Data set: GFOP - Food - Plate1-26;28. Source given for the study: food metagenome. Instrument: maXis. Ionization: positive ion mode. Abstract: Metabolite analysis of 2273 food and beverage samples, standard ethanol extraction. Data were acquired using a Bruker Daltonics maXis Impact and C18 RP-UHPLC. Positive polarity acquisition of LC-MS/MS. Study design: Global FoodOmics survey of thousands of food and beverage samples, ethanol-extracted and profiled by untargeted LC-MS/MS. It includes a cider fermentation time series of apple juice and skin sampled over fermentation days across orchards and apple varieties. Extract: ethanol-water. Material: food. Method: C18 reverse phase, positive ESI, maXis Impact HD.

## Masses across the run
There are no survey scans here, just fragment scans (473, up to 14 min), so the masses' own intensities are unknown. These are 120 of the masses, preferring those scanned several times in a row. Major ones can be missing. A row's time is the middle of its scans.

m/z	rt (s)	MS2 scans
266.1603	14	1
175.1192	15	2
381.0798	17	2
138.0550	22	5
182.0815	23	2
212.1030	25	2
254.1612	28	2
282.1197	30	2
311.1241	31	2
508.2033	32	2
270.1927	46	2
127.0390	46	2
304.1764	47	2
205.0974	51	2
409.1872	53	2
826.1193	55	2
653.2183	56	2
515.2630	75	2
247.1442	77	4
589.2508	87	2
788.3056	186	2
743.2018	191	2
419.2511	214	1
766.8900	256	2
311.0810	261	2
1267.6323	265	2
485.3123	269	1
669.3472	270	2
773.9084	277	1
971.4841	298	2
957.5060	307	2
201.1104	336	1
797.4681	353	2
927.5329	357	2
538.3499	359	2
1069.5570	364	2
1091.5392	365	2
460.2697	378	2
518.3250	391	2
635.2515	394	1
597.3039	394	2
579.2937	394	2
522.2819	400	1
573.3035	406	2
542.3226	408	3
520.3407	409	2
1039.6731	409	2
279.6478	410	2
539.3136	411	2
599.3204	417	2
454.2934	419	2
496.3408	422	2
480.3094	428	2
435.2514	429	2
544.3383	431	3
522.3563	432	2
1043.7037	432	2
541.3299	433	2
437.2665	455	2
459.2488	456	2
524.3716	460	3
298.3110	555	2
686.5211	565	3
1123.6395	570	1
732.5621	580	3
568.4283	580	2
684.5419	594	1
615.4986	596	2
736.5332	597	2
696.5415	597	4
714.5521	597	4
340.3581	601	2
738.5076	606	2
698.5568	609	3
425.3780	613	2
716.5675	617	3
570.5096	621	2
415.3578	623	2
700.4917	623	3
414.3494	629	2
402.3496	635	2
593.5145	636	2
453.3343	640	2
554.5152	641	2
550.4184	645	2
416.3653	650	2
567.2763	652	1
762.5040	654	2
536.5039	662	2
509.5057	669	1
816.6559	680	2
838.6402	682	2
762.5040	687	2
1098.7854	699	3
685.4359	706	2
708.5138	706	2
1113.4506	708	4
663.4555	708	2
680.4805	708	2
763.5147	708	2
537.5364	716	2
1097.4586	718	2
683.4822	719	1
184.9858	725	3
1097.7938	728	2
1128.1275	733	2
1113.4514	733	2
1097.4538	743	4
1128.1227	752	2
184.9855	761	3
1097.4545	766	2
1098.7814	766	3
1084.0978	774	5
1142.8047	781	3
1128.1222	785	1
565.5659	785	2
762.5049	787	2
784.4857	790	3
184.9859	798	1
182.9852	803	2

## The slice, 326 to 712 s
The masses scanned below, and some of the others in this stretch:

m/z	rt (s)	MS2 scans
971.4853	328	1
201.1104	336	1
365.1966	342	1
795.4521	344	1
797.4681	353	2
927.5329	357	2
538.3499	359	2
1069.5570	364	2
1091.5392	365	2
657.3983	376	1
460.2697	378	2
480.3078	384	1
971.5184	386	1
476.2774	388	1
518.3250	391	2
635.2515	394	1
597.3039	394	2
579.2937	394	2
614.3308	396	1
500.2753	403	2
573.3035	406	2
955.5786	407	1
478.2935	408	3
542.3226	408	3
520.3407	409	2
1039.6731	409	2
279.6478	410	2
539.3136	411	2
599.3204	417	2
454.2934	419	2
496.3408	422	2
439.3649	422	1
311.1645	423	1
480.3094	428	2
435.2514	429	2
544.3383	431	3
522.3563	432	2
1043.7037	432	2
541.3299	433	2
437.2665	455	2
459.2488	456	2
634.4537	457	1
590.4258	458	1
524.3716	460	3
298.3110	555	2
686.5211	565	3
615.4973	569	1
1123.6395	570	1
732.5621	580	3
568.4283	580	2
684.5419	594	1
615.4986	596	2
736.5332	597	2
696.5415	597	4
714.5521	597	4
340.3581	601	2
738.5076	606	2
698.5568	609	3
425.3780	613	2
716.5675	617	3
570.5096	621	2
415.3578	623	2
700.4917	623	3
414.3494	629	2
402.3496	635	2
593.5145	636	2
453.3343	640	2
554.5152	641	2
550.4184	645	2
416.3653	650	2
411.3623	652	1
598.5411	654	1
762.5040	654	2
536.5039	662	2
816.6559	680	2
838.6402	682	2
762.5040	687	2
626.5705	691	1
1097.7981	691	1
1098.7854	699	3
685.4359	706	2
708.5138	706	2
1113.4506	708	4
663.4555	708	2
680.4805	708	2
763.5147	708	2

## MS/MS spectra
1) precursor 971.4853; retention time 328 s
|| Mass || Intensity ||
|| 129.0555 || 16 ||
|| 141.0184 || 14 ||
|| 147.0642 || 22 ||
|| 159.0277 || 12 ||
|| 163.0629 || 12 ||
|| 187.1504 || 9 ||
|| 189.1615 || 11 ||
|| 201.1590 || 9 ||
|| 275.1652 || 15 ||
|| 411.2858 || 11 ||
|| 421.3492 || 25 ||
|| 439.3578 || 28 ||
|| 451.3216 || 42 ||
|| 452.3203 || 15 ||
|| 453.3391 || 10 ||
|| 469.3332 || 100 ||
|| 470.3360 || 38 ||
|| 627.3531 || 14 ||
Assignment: [M+H]+ of C48H74O20; a weak lead is CC1OC(OC2C(OC3C(OC4CCC5(C)C(CCC6(C)C5CC=C5C7CC(C)(C(=O)O)CC(=O)C7(C)CCC56C)C4(C)CO)OC(C(=O)O)C(O)C3O)OC(CO)C(O)C2O)C(O)C(O)C1O or something close to it. Estimated probability 0.51. Likely class: Prenol lipids.
Assigned peaks:
- 129.0555: C6H9O3+
- 141.0184: C6H5O4+
- 275.1652: C17H23O3+
- 439.3578: C30H47O2+
- 451.3216: C30H43O3+
- 469.3332: C30H45O4+
- 627.3531: C36H51O9+

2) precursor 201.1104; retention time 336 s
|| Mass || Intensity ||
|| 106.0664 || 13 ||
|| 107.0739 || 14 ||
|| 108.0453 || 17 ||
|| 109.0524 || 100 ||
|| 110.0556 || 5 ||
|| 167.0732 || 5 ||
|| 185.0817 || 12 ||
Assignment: C13H14NO+; most likely C13H13NO as [M+H]+. No structure assigned. Estimated probability 0.89. Likely class: Benzene and substituted derivatives. What was isolated is the M+1 isotope of that ion.

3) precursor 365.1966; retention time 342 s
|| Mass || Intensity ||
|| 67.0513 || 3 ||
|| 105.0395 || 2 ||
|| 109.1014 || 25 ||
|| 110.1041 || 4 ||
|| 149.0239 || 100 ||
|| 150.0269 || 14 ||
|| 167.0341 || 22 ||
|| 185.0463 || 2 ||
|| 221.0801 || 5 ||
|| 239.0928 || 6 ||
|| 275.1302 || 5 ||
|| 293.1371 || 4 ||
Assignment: C20H29O6+; most likely C20H28O6 as [M+H]+. No structure assigned. Estimated probability 0.82. Likely class: Benzene and substituted derivatives.
Assigned peaks:
- 109.1014: C8H13+
- 149.0239: C8H5O3+
- 167.0341: C8H7O4+

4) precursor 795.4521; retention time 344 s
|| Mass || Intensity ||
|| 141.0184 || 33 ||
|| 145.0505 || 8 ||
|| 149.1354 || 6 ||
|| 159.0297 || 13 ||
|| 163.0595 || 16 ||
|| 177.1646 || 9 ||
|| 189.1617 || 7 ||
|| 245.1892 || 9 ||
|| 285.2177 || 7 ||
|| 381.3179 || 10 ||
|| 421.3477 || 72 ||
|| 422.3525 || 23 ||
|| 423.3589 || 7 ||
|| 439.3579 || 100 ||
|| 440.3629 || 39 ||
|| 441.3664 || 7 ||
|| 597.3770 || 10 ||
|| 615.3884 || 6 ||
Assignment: Likely CC1(C)CC(=O)C2(C)CCC3(C)C(=CCC4C5(C)CCC(OC6OC(C(=O)O)C(O)C(O)C6OC6OC(CO)C(O)C(O)C6O)C(C)(CO)C5CCC43C)C2C1 or a close isomer (C42H66O14, [M+H]+). Estimated probability 0.84.
Assigned peaks:
- 141.0184: C6H5O4+
- 145.0505: C6H9O4+
- 159.0297: C6H7O5+
- 163.0595: C6H11O5+
- 177.1646: C13H21+
- 421.3477: C30H45O+
- 439.3579: C30H47O2+
- 615.3884: C36H55O8+

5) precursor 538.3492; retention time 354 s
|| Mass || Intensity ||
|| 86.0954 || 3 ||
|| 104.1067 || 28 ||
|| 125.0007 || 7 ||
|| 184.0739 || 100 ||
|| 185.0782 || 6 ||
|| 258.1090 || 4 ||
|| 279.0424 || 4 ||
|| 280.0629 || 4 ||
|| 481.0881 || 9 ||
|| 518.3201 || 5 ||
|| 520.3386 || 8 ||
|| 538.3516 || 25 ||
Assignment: C26H53NO8P+; most likely C26H52NO8P as [M+H]+. No structure assigned. Estimated probability 0.98. Likely class: Glycerophospholipids.
Assigned peaks:
- 104.1067: C5H14NO+
- 125.0007: C2H6O4P+
- 184.0739: C5H15NO4P+
- 520.3386: C26H51NO7P+ loss of H2O
- 538.3516: precursor

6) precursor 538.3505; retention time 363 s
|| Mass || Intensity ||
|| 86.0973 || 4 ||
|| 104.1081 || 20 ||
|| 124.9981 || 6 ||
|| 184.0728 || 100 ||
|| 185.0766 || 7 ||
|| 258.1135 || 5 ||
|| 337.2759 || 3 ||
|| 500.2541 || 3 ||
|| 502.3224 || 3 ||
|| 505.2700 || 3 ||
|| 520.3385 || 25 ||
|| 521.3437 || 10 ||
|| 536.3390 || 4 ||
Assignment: C26H53NO8P+; most likely C26H52NO8P as [M+H]+. No structure assigned. Estimated probability 0.96. Likely class: Glycerophospholipids.
Assigned peaks:
- 86.0973: C5H12N+
- 104.1081: C5H14NO+
- 184.0728: C5H15NO4P+
- 258.1135: C15H16NO3+

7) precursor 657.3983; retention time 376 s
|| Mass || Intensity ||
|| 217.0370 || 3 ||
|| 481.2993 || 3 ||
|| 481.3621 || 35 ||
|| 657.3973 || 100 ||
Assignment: The ion is C36H58NaO9+. This scan alone may not settle the call.

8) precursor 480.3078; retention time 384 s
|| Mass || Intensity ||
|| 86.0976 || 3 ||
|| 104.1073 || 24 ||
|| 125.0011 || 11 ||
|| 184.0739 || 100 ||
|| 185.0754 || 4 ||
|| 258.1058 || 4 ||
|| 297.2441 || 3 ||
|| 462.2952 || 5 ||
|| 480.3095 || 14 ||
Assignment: [M+H]+ of LPC 15:1, C23H46NO7P (rule-based lipid annotation).
Assigned peaks:
- 104.1073: C5H14NO+
- 184.0739: C5H15NO4P+
- 480.3095: precursor

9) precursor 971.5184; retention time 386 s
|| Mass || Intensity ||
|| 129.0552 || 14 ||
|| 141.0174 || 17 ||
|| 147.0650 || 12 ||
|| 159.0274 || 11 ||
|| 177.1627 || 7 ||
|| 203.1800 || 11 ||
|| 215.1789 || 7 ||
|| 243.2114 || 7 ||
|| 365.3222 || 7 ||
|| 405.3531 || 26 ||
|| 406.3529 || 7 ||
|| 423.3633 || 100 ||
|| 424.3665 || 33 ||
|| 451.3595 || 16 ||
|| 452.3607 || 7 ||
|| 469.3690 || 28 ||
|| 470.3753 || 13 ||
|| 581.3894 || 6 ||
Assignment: C49H79O19+; most likely C49H78O19 as [M+H]+. No structure assigned. Estimated probability 0.95.
Assigned peaks:
- 129.0552: C6H9O3+
- 147.0650: C6H11O4+
- 203.1800: C15H23+
- 215.1789: C16H23+
- 243.2114: C18H27+
- 365.3222: C27H41+
- 405.3531: C30H45+
- 423.3633: C30H47O+
- 451.3595: C31H47O2+
- 469.3690: C31H49O3+
- 581.3894: C29H57O11+

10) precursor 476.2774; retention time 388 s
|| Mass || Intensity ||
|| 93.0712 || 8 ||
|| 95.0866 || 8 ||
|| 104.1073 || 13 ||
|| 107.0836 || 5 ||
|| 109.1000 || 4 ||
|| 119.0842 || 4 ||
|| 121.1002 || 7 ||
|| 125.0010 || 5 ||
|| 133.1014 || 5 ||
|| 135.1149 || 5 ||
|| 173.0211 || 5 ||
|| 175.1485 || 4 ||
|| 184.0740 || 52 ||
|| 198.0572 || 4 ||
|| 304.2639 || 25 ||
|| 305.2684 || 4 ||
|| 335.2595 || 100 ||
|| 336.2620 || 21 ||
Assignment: The ion is C23H43NO7P+. Estimated probability 1.00. Likely class: Glycerophospholipids.
Assigned peaks:
- 95.0866: C7H11+
- 104.1073: C5H14NO+
- 133.1014: C10H13+
- 173.0211: C3H10O6P+
- 175.1485: C13H19+
- 184.0740: C5H15NO4P+
- 304.2639: C20H34NO+
- 335.2595: C21H35O3+

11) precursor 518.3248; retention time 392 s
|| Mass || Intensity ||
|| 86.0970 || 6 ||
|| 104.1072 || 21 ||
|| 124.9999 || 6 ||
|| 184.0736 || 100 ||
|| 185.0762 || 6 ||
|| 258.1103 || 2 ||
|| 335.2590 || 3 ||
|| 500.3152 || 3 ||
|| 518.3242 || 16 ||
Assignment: LPC 18:3, C26H48NO7P, [M+H]+; lysophosphatidylcholine by its class-specific fragments.
Assigned peaks:
- 86.0970: C5H12N+
- 104.1072: C5H14NO+
- 124.9999: C2H6O4P+
- 184.0736: C5H15NO4P+
- 518.3242: precursor

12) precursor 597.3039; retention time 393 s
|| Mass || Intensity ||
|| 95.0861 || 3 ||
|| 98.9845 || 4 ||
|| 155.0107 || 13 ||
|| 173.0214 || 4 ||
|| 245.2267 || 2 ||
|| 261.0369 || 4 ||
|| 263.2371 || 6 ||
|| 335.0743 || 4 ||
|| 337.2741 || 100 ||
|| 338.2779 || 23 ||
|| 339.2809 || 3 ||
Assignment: Tentatively the lipid LPI 18:2 (C27H49O12P, [M+H]+). Estimated probability 0.67.
Assigned peaks:
- 98.9845: H4O4P+
- 155.0107: C3H8O5P+
- 263.2371: C18H31O+
- 335.0743: C9H20O11P+
- 337.2741: C21H37O3+

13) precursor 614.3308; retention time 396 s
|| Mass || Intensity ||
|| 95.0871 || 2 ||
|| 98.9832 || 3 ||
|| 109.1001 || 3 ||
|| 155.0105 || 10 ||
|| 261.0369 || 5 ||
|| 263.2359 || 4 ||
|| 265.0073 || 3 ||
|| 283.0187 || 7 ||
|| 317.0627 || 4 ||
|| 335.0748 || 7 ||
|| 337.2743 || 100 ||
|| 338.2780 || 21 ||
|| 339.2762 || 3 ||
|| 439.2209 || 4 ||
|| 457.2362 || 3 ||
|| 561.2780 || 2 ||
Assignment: Appears at about the same time as scan 12, and together they fit one molecule, C27H49O12P, as [M+H]+ there and [M+NH4]+ here. So this ion is probably C27H53NO12P+.
Assigned peaks:
- 155.0105: C3H8O5P+
- 261.0369: C6H14O9P+
- 335.0748: C9H20O11P+
- 337.2743: C21H37O3+

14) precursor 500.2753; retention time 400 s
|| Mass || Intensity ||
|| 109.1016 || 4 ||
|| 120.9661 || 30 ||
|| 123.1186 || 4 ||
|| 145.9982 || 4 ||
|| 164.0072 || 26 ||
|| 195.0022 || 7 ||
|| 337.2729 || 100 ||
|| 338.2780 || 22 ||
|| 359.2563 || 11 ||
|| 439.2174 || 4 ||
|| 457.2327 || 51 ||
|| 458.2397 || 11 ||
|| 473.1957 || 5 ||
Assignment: [M+Na]+ of LPE 18:2, C23H44NO7P. Estimated probability 0.92.
Assigned peaks:
- 109.1016: C8H13+
- 145.9982: C2H6NNaO3P+
- 337.2729: C19H38NaO3+
- 359.2563: C21H36NaO3+
- 457.2327: C21H39NaO7P+ loss of C2H5N

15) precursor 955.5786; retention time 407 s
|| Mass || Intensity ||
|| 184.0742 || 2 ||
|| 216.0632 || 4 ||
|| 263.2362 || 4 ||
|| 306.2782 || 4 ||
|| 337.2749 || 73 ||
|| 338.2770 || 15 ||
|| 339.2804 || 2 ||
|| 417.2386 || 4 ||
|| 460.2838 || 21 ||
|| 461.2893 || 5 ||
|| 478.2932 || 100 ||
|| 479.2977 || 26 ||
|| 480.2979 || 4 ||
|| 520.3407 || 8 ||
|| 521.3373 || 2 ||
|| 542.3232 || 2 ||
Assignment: Elutes with scan 14, and together they fit one molecule, C23H44NO7P, as [M+Na]+ there and [2M+H]+ here. So this ion is probably C46H89N2O14P2+.
Assigned peaks:
- 216.0632: C5H15NO6P+
- 337.2749: C21H37O3+
- 417.2386: C23H33N2O5+
- 478.2932: C23H45NO7P+

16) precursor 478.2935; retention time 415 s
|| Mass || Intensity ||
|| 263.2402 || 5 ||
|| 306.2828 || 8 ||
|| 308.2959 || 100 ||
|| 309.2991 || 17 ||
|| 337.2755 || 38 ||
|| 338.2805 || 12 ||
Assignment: This mass peaks at the same time as that of scan 14, and together they fit one molecule, C23H44NO7P, as [M+Na]+ there and [M+H]+ here. LPE 18:2, C23H44NO7P, [M+H]+; lysophosphatidylethanolamine by its class-specific fragments.
Assigned peaks:
- 308.2959: C20H38NO+
- 337.2755: C21H37O3+

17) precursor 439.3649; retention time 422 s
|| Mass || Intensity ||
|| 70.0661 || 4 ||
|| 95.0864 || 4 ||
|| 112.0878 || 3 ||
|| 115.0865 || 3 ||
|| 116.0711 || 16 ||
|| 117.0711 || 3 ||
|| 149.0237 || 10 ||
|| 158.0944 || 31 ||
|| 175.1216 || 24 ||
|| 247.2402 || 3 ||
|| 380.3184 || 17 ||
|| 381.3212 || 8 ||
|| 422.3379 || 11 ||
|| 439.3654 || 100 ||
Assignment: Tentatively the lipid FA 18:1 amide of arginine (C24H46N4O3, [M+H]+). Estimated probability 0.50.
Assigned peaks:
- 70.0661: C4H8N+
- 95.0864: C7H11+
- 112.0878: C5H10N3+
- 115.0865: C5H11N2O+
- 116.0711: C5H10NO2+
- 149.0237: C8H5O3+
- 422.3379: C24H44N3O3+ loss of NH3
- 439.3654: precursor

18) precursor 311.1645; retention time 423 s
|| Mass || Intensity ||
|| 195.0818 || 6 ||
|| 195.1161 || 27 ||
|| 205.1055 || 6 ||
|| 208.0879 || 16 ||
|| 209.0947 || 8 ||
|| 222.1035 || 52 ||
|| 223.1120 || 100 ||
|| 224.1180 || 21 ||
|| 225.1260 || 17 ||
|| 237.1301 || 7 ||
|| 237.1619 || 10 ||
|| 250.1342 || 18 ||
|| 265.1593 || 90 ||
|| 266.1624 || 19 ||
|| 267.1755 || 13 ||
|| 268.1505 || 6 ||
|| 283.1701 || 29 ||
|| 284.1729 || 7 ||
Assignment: Neutral losses: CO to 283.1701, CO2 to 267.1755, CH2O2 to 265.1593. Formula candidates: C20H23O3+ 0.92. Under C20H23O3+: fragments: 283.1701 C19H23O2+, 267.1755 C19H23O+, 265.1593 C19H21O+, 223.1120 C16H15O+. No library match.

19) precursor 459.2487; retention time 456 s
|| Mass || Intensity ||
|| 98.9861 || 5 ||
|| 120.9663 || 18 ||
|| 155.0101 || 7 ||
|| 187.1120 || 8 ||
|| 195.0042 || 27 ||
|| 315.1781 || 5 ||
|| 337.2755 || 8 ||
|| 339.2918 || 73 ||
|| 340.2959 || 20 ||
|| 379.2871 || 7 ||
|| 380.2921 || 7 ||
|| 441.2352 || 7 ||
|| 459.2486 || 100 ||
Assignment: The ion is C21H41NaO7P+.

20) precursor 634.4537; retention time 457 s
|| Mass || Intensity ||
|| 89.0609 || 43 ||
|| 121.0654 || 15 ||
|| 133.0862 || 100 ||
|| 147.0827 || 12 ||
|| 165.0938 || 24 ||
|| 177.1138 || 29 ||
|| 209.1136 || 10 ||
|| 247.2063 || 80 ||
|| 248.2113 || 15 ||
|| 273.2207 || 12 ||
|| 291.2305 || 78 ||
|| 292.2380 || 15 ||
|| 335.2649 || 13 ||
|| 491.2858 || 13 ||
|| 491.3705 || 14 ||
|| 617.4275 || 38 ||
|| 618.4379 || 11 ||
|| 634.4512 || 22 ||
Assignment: [M+NH4]+ of C33H60O10; best candidate, uncertain: Nonoxynol-9, CCCCCCCCCc1ccc(OCCOCCOCCOCCOCCOCCOCCOCCOCCO)cc1. Estimated probability 0.62. Likely class: Phenol ethers. This scan alone may not settle the call.
Chance of each structure for C33H60O10 [M+NH4]+:
- Nonoxynol-9, CCCCCCCCCc1ccc(OCCOCCOCCOCCOCCOCCOCCOCCOCCO)cc1 0.62
- CCCCCCC(C)(C)c1ccc(OCCOCCOCCOCCOCCOCCOCCOCCOCCO)cc1 0.07
- CCC(C)CCC(CC)c1ccc(OCCOCCOCCOCCOCCOCCOCCOCCOCCO)cc1 0.05
- CCC(C)CC(C)(CC)c1ccc(OCCOCCOCCOCCOCCOCCOCCOCCOCCO)cc1 0.03
- something else 0.23
Assigned peaks:
- 121.0654: C8H9O+
- 133.0862: C6H13O3+
- 247.2063: C17H27O+
- 273.2207: C19H29O+
- 491.2858: C24H43O10+
- 617.4275: C33H61O10+ loss of NH3
- 634.4512: precursor

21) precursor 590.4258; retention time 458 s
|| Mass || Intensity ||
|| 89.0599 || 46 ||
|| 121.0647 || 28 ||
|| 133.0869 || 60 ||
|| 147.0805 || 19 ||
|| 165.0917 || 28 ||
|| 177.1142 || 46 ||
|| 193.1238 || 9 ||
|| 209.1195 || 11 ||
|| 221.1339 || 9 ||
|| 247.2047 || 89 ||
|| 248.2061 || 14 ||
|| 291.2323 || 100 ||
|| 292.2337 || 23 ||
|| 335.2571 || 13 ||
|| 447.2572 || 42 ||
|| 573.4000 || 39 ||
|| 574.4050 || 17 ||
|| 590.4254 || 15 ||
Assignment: The ion is C31H60NO9+. Estimated probability 1.00. Likely class: Benzene and substituted derivatives.
Assigned peaks:
- 121.0647: C8H9O+
- 147.0805: C10H11O+
- 165.0917: C10H13O2+
- 209.1195: C15H15N+•
- 291.2323: C19H31O2+
- 573.4000: C31H57O9+ loss of NH3
- 590.4254: precursor

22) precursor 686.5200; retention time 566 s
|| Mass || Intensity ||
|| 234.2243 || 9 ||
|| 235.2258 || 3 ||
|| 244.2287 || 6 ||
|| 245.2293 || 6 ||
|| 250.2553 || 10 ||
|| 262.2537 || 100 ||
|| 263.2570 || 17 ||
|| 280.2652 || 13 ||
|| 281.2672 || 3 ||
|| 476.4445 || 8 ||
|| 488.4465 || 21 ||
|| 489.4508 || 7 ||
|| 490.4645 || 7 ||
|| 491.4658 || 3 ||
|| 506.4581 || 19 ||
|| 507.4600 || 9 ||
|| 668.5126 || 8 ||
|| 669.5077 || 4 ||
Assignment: Tentatively the lipid HexCer 32:2;O3 (C38H71NO9, [M+H]+). Estimated probability 0.62.
Assigned peaks:
- 262.2537: C18H32N+
- 488.4465: C32H58NO2+
- 490.4645: C32H60NO2+
- 506.4581: C32H60NO3+
- 668.5126: C38H70NO8+ loss of H2O

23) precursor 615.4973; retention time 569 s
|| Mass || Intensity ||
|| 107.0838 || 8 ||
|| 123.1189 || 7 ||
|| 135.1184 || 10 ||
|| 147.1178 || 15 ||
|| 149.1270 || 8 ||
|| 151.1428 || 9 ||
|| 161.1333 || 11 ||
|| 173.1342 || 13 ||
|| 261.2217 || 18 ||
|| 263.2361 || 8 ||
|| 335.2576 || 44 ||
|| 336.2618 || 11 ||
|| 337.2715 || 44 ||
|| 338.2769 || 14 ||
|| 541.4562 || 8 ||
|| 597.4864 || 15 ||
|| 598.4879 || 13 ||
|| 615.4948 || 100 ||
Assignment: Neutral losses: H2O to 597.4864. By mass alone: 161.1333 C12H17+. Formula: undetermined. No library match.

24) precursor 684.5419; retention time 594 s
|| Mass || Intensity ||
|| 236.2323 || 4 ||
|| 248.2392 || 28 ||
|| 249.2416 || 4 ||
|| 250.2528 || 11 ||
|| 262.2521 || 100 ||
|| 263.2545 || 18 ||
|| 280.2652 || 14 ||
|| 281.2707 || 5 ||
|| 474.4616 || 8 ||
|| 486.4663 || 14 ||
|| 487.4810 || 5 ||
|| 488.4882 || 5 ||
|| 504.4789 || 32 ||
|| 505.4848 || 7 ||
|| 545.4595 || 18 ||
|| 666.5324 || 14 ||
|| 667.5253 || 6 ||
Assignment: The ion is C39H74NO8+.

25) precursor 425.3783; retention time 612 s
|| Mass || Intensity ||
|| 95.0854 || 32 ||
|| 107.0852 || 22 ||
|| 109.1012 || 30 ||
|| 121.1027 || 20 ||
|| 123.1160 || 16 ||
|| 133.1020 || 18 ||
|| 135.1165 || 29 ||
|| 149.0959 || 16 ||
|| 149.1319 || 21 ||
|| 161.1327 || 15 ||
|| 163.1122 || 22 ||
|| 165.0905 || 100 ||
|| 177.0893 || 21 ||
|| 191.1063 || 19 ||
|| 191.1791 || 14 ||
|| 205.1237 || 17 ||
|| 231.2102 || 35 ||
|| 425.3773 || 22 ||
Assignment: The ion is C30H49O+. Estimated probability 1.00. Likely class: Prenol lipids.
Assigned peaks:
- 95.0854: C7H11+
- 107.0852: C8H11+
- 109.1012: C8H13+
- 133.1020: C10H13+
- 135.1165: C10H15+
- 149.0959: C10H13O+
- 149.1319: C11H17+
- 161.1327: C12H17+
- 163.1122: C11H15O+
- 191.1791: C14H23+
- 231.2102: C17H27+
- 425.3773: precursor

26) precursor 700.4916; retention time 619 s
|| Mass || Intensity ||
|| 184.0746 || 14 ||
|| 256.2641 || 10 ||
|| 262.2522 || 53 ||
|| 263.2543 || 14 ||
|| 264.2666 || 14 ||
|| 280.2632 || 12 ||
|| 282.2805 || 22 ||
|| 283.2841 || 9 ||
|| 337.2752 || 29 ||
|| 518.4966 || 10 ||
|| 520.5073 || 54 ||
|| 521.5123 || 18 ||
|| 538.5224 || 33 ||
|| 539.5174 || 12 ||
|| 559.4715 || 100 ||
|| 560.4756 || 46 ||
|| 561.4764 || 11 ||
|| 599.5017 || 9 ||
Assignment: Tentative composition C38H71NO8P+.

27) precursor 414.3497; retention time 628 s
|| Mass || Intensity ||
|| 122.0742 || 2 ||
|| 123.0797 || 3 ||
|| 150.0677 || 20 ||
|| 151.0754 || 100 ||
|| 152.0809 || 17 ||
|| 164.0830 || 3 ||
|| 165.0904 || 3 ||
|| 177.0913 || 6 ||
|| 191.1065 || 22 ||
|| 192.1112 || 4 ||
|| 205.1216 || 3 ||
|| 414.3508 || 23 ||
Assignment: Formula candidates: C24H49NO2P+ 0.16. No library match.

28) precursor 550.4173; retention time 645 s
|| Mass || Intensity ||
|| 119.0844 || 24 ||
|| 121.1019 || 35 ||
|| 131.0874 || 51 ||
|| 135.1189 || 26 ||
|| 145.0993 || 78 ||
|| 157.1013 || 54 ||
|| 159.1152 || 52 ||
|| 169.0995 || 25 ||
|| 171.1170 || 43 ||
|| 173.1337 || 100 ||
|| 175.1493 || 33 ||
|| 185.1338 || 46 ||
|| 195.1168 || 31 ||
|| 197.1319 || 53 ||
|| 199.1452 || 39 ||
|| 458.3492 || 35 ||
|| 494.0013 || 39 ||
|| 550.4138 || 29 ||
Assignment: By mass alone: 171.1170 C13H15+, 157.1013 C12H13+, 121.1019 C9H13+. Formula: undetermined. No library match.

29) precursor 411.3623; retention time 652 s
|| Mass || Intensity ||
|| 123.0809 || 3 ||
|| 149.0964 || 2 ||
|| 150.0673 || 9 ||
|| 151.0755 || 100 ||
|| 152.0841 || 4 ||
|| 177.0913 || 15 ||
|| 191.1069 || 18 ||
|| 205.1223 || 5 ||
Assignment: Tentative composition C29H47O+. This ion alone may not settle the call. Much of the strong signal is not assigned to this ion.

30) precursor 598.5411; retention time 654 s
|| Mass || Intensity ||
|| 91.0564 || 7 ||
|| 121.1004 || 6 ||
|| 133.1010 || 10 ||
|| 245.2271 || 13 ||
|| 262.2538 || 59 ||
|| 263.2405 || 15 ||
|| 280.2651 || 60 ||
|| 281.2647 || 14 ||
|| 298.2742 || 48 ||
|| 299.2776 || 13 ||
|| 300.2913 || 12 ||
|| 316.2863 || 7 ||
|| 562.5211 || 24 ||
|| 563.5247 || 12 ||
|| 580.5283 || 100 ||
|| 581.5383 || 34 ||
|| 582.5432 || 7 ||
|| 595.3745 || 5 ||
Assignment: The ion is C36H72NO5+. Estimated probability 1.00.
Assigned peaks:
- 121.1004: C9H13+
- 133.1010: C10H13+
- 245.2271: C18H29+
- 262.2538: C18H32N+
- 280.2651: C18H34NO+
- 298.2742: C18H36NO2+
- 300.2913: C18H38NO2+
- 316.2863: C18H38NO3+
- 562.5211: C36H68NO3+ loss of 2 H2O

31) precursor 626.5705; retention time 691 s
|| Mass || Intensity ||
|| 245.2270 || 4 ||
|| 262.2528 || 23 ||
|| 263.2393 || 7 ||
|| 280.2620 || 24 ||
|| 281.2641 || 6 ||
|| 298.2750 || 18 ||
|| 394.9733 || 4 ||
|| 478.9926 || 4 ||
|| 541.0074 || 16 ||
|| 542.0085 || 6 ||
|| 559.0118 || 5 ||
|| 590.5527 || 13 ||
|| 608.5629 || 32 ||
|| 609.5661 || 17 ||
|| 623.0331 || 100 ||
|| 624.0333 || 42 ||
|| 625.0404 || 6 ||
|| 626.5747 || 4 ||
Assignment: Tentative composition C38H76NO5+. Much of the strong signal is not assigned to this ion.

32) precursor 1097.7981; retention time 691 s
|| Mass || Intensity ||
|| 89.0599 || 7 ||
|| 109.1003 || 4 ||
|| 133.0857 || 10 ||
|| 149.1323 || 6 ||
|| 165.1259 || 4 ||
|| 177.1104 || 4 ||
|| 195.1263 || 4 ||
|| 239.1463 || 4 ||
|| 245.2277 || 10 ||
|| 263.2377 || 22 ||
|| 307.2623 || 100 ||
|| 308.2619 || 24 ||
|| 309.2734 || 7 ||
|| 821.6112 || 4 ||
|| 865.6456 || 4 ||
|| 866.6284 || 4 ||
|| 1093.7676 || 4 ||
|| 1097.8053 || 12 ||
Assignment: By mass alone: 149.1323 C11H17+, 89.0599 C4H9O2+. Formula: undetermined. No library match.

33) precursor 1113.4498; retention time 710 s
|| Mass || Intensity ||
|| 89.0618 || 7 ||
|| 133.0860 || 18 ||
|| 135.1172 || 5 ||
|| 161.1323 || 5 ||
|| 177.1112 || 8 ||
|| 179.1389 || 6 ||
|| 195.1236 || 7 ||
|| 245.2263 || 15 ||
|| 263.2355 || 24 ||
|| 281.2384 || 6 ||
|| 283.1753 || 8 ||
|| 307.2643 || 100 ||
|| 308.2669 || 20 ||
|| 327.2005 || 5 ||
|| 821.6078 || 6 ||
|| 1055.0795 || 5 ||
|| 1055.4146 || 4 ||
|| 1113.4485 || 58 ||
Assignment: By mass alone: 161.1323 C12H17+, 135.1172 C10H15+, 133.0860 C6H13O3+. Formula: undetermined. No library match.

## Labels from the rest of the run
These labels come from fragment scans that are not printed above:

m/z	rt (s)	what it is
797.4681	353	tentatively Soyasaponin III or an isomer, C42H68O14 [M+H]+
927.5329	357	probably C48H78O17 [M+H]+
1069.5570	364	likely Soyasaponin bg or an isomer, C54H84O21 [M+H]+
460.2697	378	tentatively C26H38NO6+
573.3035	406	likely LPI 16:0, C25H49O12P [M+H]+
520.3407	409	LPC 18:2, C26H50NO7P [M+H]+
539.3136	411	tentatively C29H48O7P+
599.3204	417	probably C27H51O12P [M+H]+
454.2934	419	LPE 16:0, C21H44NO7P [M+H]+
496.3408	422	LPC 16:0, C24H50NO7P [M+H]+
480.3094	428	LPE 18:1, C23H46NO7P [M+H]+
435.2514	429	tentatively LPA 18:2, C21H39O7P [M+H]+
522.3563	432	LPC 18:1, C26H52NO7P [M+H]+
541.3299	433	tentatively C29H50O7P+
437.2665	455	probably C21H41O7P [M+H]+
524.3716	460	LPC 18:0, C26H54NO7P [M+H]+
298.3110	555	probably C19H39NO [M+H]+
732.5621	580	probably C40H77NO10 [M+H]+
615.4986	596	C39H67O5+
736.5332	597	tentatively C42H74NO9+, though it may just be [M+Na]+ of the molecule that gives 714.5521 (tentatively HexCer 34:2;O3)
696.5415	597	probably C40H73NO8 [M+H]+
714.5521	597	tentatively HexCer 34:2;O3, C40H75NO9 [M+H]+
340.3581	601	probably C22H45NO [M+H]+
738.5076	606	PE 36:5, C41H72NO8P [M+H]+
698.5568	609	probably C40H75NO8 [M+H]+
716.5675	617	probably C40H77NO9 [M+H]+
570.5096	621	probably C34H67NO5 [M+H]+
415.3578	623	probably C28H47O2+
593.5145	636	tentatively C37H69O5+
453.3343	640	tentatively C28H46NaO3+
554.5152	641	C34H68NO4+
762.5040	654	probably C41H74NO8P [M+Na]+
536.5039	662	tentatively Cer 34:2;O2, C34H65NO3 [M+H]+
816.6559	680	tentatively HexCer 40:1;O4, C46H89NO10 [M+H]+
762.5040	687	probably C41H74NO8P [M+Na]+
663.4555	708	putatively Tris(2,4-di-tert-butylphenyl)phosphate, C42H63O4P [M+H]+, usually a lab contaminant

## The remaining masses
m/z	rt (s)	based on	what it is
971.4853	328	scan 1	tentatively CC1OC(OC2C(OC3C(OC4CCC5(C)C(CCC6(C)C5CC=C5C7CC(C)(C(=O)O)CC(=O)C7(C)CCC56C)C4(C)CO)OC(C(=O)O)C(O)C3O)OC(CO)C(O)C2O)C(O)C(O)C1O or an isomer, C48H74O20 [M+H]+
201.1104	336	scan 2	perhaps an isotope peak of C13H14NO+
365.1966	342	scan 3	probably C20H28O6 [M+H]+
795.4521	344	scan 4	likely CC1(C)CC(=O)C2(C)CCC3(C)C(=CCC4C5(C)CCC(OC6OC(C(=O)O)C(O)C(O)C6OC6OC(CO)C(O)C(O)C6O)C(C)(CO)C5CCC43C)C2C1 or an isomer, C42H66O14 [M+H]+
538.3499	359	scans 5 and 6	probably C26H52NO8P [M+H]+
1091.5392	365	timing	probably [M+Na]+ of the molecule that gives 1069.5570 (likely Soyasaponin bg or an isomer)
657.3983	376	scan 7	probably C36H58NaO9+
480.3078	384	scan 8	LPC 15:1, C23H46NO7P [M+H]+
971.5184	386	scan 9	probably C49H78O19 [M+H]+
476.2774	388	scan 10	C23H43NO7P+
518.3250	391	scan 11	LPC 18:3, C26H48NO7P [M+H]+
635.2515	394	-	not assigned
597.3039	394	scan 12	tentatively LPI 18:2, C27H49O12P [M+H]+
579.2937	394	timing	probably [M+H-H2O]+ of the molecule that gives 597.3039 (tentatively LPI 18:2)
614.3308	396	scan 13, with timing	probably [M+NH4]+ of the molecule that gives 597.3039 (tentatively LPI 18:2)
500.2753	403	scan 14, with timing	probably [M+Na]+ of the molecule that gives 478.2935 (LPE 18:2)
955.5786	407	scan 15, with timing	probably [2M+H]+ of the molecule that gives 478.2935 (LPE 18:2)
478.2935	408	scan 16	LPE 18:2, C23H44NO7P [M+H]+
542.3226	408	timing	probably [M+Na]+ of the molecule that gives 520.3407 (LPC 18:2)
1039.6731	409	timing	probably [2M+H]+ of the molecule that gives 520.3407 (LPC 18:2)
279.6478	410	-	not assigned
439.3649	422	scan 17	tentatively FA 18:1 amide of arginine, C24H46N4O3 [M+H]+
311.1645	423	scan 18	not assigned
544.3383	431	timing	probably [M+Na]+ of the molecule that gives 522.3563 (LPC 18:1)
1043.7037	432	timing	probably [2M+H]+ of the molecule that gives 522.3563 (LPC 18:1)
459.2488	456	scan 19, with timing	probably [M+Na]+ of the molecule that gives 437.2665 (C21H41O7P)
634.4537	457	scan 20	tentatively Nonoxynol-9, C33H60O10 [M+NH4]+, usually a lab contaminant
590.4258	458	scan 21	C31H60NO9+
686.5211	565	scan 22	tentatively HexCer 32:2;O3, C38H71NO9 [M+H]+
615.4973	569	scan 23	not assigned
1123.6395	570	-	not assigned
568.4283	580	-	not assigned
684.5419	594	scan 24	probably C39H74NO8+
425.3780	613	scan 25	C30H49O+
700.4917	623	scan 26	tentatively C38H71NO8P+
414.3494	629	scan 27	not assigned
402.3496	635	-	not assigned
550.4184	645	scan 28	not assigned
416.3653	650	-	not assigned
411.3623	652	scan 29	tentatively C29H47O+ (the spectrum may be mixed)
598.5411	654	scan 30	C36H72NO5+
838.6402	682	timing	probably [M+Na]+ of the molecule that gives 816.6559 (tentatively HexCer 40:1;O4)
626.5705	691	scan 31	tentatively C38H76NO5+ (the spectrum may be mixed)
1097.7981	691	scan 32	not assigned
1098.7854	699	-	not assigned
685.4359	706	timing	probably [M+Na]+ of the molecule that gives 663.4555 (putatively Tris(2,4-di-tert-butylphenyl)phosphate), usually a lab contaminant
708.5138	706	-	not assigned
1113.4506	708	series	likely a PEG-type polymer or detergent, one of a series 44.026 Da apart in neutral mass
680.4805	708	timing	probably [M+NH4]+ of the molecule that gives 663.4555 (putatively Tris(2,4-di-tert-butylphenyl)phosphate), usually a lab contaminant
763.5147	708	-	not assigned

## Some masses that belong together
- At 364 s, 2 masses probably come from one molecule, likely Soyasaponin bg or an isomer (C54H84O21): 1069.5570 [M+H]+ and 1091.5392 [M+Na]+.
- At 394 s, 3 masses probably come from one molecule, tentatively LPI 18:2 (C27H49O12P): 597.3039 [M+H]+, 614.3308 [M+NH4]+ and 579.2937 [M+H-H2O]+.
- At 408 s, 3 masses probably come from one molecule, LPE 18:2 (C23H44NO7P): 478.2935 [M+H]+, 500.2753 [M+Na]+ and 955.5786 [2M+H]+.
- At 409 s, 3 masses probably come from one molecule, LPC 18:2 (C26H50NO7P): 520.3407 [M+H]+, 542.3226 [M+Na]+ and 1039.6731 [2M+H]+.
- At 432 s, 3 masses probably come from one molecule, LPC 18:1 (C26H52NO7P): 522.3563 [M+H]+, 544.3383 [M+Na]+ and 1043.7037 [2M+H]+.
- At 455 s, 2 masses probably come from one molecule, C21H41O7P: 437.2665 [M+H]+ and 459.2488 [M+Na]+.
- At 680 s, 2 masses probably come from one molecule, tentatively HexCer 40:1;O4 (C46H89NO10): 816.6559 [M+H]+ and 838.6402 [M+Na]+.
- At 708 s, 3 masses probably come from one molecule, putatively Tris(2,4-di-tert-butylphenyl)phosphate (C42H63O4P), usually a lab contaminant: 663.4555 [M+H]+, 685.4359 [M+Na]+ and 680.4805 [M+NH4]+.